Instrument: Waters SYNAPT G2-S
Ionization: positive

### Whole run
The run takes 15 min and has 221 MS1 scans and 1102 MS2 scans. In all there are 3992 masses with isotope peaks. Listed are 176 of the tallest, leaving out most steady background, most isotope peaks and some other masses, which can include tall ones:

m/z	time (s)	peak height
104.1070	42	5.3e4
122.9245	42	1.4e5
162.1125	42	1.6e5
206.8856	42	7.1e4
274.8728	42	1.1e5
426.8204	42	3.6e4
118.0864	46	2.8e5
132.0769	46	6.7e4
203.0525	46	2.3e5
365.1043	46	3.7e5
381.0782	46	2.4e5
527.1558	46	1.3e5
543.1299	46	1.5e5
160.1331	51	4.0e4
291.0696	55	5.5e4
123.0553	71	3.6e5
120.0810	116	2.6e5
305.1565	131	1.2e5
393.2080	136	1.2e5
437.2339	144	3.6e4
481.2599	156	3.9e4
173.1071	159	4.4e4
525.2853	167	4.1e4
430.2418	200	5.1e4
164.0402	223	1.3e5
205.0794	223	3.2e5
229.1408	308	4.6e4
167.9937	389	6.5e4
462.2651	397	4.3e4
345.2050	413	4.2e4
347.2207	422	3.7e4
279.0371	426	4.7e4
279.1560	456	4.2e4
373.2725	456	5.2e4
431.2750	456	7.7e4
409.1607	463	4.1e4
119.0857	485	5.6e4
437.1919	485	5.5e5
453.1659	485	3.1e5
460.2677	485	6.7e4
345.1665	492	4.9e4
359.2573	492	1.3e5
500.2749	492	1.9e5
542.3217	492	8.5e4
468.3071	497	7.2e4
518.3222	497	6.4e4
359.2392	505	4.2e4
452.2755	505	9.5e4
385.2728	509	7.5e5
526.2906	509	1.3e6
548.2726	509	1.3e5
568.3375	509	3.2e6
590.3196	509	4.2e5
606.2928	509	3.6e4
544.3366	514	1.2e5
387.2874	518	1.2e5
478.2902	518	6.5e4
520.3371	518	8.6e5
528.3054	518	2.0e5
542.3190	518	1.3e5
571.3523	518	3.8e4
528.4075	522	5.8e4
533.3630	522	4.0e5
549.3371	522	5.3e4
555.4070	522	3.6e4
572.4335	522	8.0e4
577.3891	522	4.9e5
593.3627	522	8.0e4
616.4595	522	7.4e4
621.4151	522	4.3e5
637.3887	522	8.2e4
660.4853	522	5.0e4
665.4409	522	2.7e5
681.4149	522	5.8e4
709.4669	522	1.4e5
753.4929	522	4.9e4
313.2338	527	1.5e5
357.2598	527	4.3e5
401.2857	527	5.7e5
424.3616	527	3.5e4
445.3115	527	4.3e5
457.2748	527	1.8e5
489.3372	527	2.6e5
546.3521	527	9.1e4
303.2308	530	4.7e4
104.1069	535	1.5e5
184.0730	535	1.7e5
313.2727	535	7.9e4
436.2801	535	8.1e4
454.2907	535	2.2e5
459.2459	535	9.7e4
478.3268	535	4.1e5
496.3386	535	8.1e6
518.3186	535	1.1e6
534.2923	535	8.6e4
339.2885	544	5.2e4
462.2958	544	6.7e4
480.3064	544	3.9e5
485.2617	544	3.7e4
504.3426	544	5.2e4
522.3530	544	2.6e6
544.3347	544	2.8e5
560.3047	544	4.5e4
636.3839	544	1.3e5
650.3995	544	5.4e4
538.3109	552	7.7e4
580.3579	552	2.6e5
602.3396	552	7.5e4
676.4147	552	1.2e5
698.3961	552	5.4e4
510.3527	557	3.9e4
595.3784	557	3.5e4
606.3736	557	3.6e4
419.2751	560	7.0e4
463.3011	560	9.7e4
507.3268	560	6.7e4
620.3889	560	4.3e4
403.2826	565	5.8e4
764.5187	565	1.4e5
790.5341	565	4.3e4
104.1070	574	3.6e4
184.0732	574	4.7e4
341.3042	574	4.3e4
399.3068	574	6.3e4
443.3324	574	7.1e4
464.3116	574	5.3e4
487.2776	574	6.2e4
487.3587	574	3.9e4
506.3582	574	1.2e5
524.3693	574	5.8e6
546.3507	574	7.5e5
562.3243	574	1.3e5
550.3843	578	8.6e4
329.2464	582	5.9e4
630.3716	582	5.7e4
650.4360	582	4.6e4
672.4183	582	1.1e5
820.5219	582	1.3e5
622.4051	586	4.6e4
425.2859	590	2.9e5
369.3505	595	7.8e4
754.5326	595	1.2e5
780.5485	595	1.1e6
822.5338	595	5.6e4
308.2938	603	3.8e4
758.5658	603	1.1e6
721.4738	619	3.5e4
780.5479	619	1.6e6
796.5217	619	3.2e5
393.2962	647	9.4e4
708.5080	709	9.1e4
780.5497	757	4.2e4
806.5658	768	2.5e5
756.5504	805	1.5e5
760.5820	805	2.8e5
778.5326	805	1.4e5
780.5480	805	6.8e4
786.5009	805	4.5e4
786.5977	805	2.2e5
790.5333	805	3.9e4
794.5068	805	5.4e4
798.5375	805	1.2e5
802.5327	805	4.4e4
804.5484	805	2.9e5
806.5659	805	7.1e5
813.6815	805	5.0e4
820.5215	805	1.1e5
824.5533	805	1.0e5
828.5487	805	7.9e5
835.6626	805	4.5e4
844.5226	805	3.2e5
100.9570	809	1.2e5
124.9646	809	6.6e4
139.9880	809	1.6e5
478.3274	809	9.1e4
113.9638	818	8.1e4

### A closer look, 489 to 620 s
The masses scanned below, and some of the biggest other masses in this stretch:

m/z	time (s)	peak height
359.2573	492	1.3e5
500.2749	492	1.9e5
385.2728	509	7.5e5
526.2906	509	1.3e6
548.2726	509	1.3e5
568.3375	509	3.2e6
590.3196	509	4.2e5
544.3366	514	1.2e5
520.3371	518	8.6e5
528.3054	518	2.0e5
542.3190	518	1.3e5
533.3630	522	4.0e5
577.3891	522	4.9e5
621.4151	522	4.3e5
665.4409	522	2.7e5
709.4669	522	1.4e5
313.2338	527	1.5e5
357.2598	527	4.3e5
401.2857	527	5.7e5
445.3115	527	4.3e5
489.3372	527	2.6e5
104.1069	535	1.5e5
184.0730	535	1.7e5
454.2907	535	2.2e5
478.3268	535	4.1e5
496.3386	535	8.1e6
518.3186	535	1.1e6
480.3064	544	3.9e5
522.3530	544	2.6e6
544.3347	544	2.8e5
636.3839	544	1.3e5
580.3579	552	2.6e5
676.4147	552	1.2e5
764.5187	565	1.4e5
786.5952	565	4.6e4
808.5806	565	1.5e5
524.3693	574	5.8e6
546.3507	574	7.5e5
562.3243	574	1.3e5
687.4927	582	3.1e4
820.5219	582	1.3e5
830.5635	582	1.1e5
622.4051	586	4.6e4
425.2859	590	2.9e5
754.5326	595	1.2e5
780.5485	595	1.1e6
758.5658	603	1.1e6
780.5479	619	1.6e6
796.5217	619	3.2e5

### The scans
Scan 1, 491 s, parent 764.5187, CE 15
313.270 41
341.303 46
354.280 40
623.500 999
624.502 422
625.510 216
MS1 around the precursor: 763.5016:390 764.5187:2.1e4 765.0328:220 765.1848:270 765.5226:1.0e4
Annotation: PE 38:6, C43H74NO8P, [M+H]+; phosphatidylethanolamine by its class-specific fragments.
Peaks: 341.303 C21H41O3+; 354.280 C24H36NO+

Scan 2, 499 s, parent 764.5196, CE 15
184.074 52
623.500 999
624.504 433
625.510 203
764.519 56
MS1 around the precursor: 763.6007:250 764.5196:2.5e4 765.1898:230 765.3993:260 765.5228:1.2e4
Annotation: Composition C43H75NO8P+; not identified further.

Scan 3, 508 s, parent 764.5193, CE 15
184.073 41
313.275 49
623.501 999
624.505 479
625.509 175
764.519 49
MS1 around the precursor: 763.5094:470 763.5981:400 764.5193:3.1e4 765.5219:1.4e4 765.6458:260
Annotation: [M+H]+ of PE 38:6, C43H74NO8P (rule-based lipid annotation).
Peaks: 313.275 C19H37O3+; 764.519 C43H75NO8P+ precursor

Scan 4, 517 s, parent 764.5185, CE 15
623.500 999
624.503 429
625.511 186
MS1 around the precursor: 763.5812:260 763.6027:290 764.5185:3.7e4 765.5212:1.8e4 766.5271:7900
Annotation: Level 3: PE 38:6 | C43H74NO8P | [M+H]+.

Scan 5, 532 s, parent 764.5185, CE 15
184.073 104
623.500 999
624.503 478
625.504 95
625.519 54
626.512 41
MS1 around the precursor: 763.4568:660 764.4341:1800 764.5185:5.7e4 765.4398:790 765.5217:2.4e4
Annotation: Composition C43H75NO8P+; not identified further.

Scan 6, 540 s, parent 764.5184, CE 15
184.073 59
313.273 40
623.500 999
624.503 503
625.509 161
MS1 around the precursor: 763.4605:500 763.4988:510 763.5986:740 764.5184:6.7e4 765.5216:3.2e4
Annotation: Composition C43H75NO8P+; not identified further.

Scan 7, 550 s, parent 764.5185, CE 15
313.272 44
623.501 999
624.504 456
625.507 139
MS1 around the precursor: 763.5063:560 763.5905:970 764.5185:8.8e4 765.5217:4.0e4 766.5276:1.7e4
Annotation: Lipid: PE 38:6 (C43H74NO8P, [M+H]+).
Peaks: 313.272 C19H37O3+

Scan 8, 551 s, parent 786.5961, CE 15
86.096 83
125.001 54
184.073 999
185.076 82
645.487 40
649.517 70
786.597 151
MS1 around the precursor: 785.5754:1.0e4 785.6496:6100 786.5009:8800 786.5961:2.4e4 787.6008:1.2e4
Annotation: Fragments are those of a phosphatidylcholine. Mass fits PC 36:2, C44H84NO8P, as [M+H]+.
Peaks: 86.096 C5H12N+; 184.073 C5H15NO4P+; 645.487 C36H70O7P+ (C8H15NO lost); 786.597 C44H85NO8P+ precursor

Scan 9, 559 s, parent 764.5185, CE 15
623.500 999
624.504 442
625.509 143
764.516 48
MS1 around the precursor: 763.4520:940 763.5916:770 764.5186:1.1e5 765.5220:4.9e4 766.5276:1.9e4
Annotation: Level 3: PE 38:6 | C43H74NO8P | [M+H]+.

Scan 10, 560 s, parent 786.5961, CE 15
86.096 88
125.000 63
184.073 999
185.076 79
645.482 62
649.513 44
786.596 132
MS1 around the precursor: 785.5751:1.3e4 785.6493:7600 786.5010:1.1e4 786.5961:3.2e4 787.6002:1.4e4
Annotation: Lipid: PC 36:2 (C44H84NO8P, [M+H]+).
Peaks: 86.096 C5H12N+; 125.000 C2H6O4P+; 184.073 C5H15NO4P+; 645.482 C36H70O7P+ (C8H15NO lost); 649.513 C36H74O7P+ (C8H11NO lost); 786.596 C44H85NO8P+ precursor

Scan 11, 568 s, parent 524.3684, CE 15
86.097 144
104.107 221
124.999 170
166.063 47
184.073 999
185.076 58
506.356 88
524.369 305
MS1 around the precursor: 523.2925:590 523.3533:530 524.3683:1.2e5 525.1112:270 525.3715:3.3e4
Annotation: Lipid: LPC 18:0 (C26H54NO7P, [M+H]+).
Peaks: 86.097 C5H12N+; 104.107 C5H14NO+; 124.999 C2H6O4P+; 166.063 C5H13NO3P+; 184.073 C5H15NO4P+; 524.369 C26H55NO7P+ precursor

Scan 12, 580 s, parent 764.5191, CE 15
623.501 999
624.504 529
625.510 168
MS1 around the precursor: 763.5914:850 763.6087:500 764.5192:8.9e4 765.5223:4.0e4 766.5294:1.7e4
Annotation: Level 3: PE 38:6 | C43H74NO8P | [M+H]+.

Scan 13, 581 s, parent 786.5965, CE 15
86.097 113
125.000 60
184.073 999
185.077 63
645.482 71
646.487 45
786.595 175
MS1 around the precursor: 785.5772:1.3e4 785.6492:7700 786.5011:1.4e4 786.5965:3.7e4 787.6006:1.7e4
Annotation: Fragments are those of a phosphatidylcholine. Mass fits PC 36:2, C44H84NO8P, as [M+H]+.
Peaks: 86.097 C5H12N+; 125.000 C2H6O4P+; 184.073 C5H15NO4P+; 786.595 C44H85NO8P+ precursor

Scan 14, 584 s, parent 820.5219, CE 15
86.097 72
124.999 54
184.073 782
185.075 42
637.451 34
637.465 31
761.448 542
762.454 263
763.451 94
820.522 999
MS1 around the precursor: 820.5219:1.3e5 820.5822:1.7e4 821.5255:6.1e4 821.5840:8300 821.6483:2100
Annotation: Ion formula probably C42H81KNNaO8P+. This ion alone may not settle the call.
Peaks: 86.097 C5H12N+; 761.448 C39H72KNaO8P+ (C3H9N lost); 820.522 C42H81KNNaO8P+ precursor

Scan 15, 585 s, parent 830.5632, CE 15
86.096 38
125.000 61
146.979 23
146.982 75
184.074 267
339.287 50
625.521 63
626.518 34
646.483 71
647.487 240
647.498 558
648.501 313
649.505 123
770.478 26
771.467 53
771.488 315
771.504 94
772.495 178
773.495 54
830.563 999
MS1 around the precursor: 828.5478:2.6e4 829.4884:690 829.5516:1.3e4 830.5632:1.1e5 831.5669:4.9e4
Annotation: Likely the lipid PC 38:5 (C46H82NO8P, [M+Na]+).
Peaks: 86.096 C5H12N+; 146.982 C2H5NaO4P+; 339.287 C19H40NaO3+; 626.518 C40H68NO4+; 830.563 C46H82NNaO8P+ precursor

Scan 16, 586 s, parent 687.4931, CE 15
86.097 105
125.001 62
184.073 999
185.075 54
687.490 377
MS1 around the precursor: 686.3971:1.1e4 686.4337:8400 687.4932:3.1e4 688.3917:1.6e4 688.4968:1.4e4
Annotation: Tentative formulas, best first: C35H72N2NaO7S+ 0.09.

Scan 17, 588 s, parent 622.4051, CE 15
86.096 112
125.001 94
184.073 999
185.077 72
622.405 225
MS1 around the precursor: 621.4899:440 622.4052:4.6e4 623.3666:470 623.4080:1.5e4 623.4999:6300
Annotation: C31H61NO9P+; most likely C31H61NO9P as [M]+. No structure assigned.
Peaks: 86.096 C5H12N+; 125.001 C2H6O4P+; 184.073 C5H15NO4P+; 622.405 C31H61NO9P+ precursor

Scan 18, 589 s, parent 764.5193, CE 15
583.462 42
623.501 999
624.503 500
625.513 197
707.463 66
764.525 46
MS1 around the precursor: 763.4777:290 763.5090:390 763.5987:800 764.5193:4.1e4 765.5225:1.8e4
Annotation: Lipid: PE 38:6 (C43H74NO8P, [M+H]+).
Peaks: 707.463 C40H68O8P+ (C3H7N lost); 764.525 C43H75NO8P+ precursor

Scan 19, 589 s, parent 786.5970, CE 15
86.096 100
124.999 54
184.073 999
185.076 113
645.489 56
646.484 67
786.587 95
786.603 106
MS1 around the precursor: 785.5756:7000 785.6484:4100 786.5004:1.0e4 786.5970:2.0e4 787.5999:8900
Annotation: Level 3: PC 36:2 | C44H84NO8P | [M+H]+. Sum composition; the individual chains are not resolved.
Peaks: 86.096 C5H12N+; 124.999 C2H6O4P+; 184.073 C5H15NO4P+; 645.489 C36H70O7P+ (C8H15NO lost); 646.484 C35H69NO7P+ (C9H16O lost); 786.603 C44H85NO8P+ precursor

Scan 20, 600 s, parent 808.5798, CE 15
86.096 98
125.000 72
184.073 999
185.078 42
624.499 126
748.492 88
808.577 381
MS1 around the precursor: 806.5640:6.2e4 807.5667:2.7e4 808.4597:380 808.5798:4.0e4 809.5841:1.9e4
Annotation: This mass peaks at the same time as that of scan 8, and together they fit one molecule, C44H84NO8P, as [M+H]+ there and [M+Na]+ here. Without that clue: A weak lead: PC 38:5, C46H82NO8P, [M+H]+.
Peaks: 86.096 C5H12N+; 125.000 C2H6O4P+; 184.073 C5H15NO4P+; 808.577 C46H83NO8P+ precursor

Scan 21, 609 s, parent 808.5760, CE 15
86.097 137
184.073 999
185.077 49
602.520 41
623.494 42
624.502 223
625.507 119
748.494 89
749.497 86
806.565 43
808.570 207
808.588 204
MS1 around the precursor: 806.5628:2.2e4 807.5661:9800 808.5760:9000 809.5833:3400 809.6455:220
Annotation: This mass peaks at the same time as that of scan 8, and together they fit one molecule, C44H84NO8P, as [M+H]+ there and [M+Na]+ here. So this ion is probably C44H84NNaO8P+.
Peaks: 86.097 C5H12N+; 808.588 C44H84NNaO8P+ precursor

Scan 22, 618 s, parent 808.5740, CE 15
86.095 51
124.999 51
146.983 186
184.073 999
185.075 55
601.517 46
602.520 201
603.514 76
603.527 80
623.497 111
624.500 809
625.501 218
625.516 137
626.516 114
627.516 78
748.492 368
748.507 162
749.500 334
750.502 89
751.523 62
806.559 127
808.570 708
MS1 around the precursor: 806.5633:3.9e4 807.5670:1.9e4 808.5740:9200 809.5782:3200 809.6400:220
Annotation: This mass peaks at the same time as that of scan 8, and together they fit one molecule, C44H84NO8P, as [M+H]+ there and [M+Na]+ here. That would make the ion C44H84NNaO8P+.
Peaks: 146.983 C2H5NaO4P+; 751.523 C41H77NaO8P+ (C3H7N lost)

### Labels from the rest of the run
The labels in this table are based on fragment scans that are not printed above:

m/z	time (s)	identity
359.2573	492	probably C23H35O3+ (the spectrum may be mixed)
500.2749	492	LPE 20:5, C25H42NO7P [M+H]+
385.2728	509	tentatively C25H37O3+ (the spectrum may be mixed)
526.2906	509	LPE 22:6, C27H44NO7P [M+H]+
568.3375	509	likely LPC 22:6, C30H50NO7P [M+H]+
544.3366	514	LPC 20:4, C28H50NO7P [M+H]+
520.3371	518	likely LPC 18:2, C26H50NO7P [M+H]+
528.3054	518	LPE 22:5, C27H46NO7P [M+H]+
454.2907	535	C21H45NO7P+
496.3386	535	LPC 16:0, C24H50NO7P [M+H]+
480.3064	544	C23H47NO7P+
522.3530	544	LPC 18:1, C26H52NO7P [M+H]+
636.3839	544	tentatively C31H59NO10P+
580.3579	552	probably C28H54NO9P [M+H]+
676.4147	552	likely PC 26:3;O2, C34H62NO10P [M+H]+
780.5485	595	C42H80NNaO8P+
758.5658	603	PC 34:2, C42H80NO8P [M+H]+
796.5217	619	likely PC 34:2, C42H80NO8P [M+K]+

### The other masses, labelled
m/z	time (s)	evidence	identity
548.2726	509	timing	probably [M+Na]+ of the molecule that gives 526.2906 (LPE 22:6)
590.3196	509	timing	probably [M+Na]+ of the molecule that gives 568.3375 (likely LPC 22:6)
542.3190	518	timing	probably [M+Na]+ of the molecule that gives 520.3371 (likely LPC 18:2)
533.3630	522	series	probably an ethoxylated polymer, one of a series 44.026 Da apart in neutral mass
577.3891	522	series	probably an ethoxylated polymer, one of a series 44.026 Da apart in neutral mass
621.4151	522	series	probably an ethoxylated polymer, one of a series 44.026 Da apart in neutral mass
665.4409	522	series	probably an ethoxylated polymer, one of a series 44.026 Da apart in neutral mass
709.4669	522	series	probably an ethoxylated polymer, one of a series 44.026 Da apart in neutral mass
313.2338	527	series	probably an ethoxylated polymer, one of a series 44.026 Da apart in neutral mass
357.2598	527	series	probably an ethoxylated polymer, one of a series 44.026 Da apart in neutral mass
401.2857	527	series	probably an ethoxylated polymer, one of a series 44.026 Da apart in neutral mass
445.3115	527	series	probably an ethoxylated polymer, one of a series 44.026 Da apart in neutral mass
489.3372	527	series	probably an ethoxylated polymer, one of a series 44.026 Da apart in neutral mass
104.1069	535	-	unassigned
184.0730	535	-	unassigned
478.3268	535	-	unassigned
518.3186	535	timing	probably [M+Na]+ of the molecule that gives 496.3386 (LPC 16:0)
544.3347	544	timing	probably [M+Na]+ of the molecule that gives 522.3530 (LPC 18:1)
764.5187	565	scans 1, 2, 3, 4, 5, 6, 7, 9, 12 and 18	PE 38:6, C43H74NO8P [M+H]+
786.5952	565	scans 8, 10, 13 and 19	PC 36:2, C44H84NO8P [M+H]+
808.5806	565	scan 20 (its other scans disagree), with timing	tentatively PC 38:5, C46H82NO8P [M+H]+, though it may just be [M+Na]+ of the molecule that gives 786.5952 (PC 36:2)
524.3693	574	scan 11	LPC 18:0, C26H54NO7P [M+H]+
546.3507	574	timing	probably [M+Na]+ of the molecule that gives 524.3693 (LPC 18:0)
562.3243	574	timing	probably [M+K]+ of the molecule that gives 524.3693 (LPC 18:0)
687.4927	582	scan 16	unassigned
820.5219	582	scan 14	tentatively C42H81KNNaO8P+
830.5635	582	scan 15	likely PC 38:5, C46H82NO8P [M+Na]+
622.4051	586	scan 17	probably C31H61NO9P [M]+
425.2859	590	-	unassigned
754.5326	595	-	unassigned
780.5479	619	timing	probably [M+Na]+ of the molecule that gives 796.5217 (likely PC 34:2)

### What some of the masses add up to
- At 509 s, 2 masses probably come from one molecule, likely LPC 22:6 (C30H50NO7P): 568.3375 [M+H]+ and 590.3196 [M+Na]+.
- At 509 s, 2 masses probably come from one molecule, LPE 22:6 (C27H44NO7P): 526.2906 [M+H]+ and 548.2726 [M+Na]+.
- At 518 s, 2 masses probably come from one molecule, likely LPC 18:2 (C26H50NO7P): 520.3371 [M+H]+ and 542.3190 [M+Na]+.
- At 535 s, 2 masses probably come from one molecule, LPC 16:0 (C24H50NO7P): 496.3386 [M+H]+ and 518.3186 [M+Na]+.
- At 544 s, 2 masses probably come from one molecule, LPC 18:1 (C26H52NO7P): 522.3530 [M+H]+ and 544.3347 [M+Na]+.
- At 574 s, 3 masses probably come from one molecule, LPC 18:0 (C26H54NO7P): 524.3693 [M+H]+, 546.3507 [M+Na]+ and 562.3243 [M+K]+.
- At 619 s, 2 masses probably come from one molecule, likely PC 34:2 (C42H80NO8P): 796.5217 [M+K]+ and 780.5479 [M+Na]+.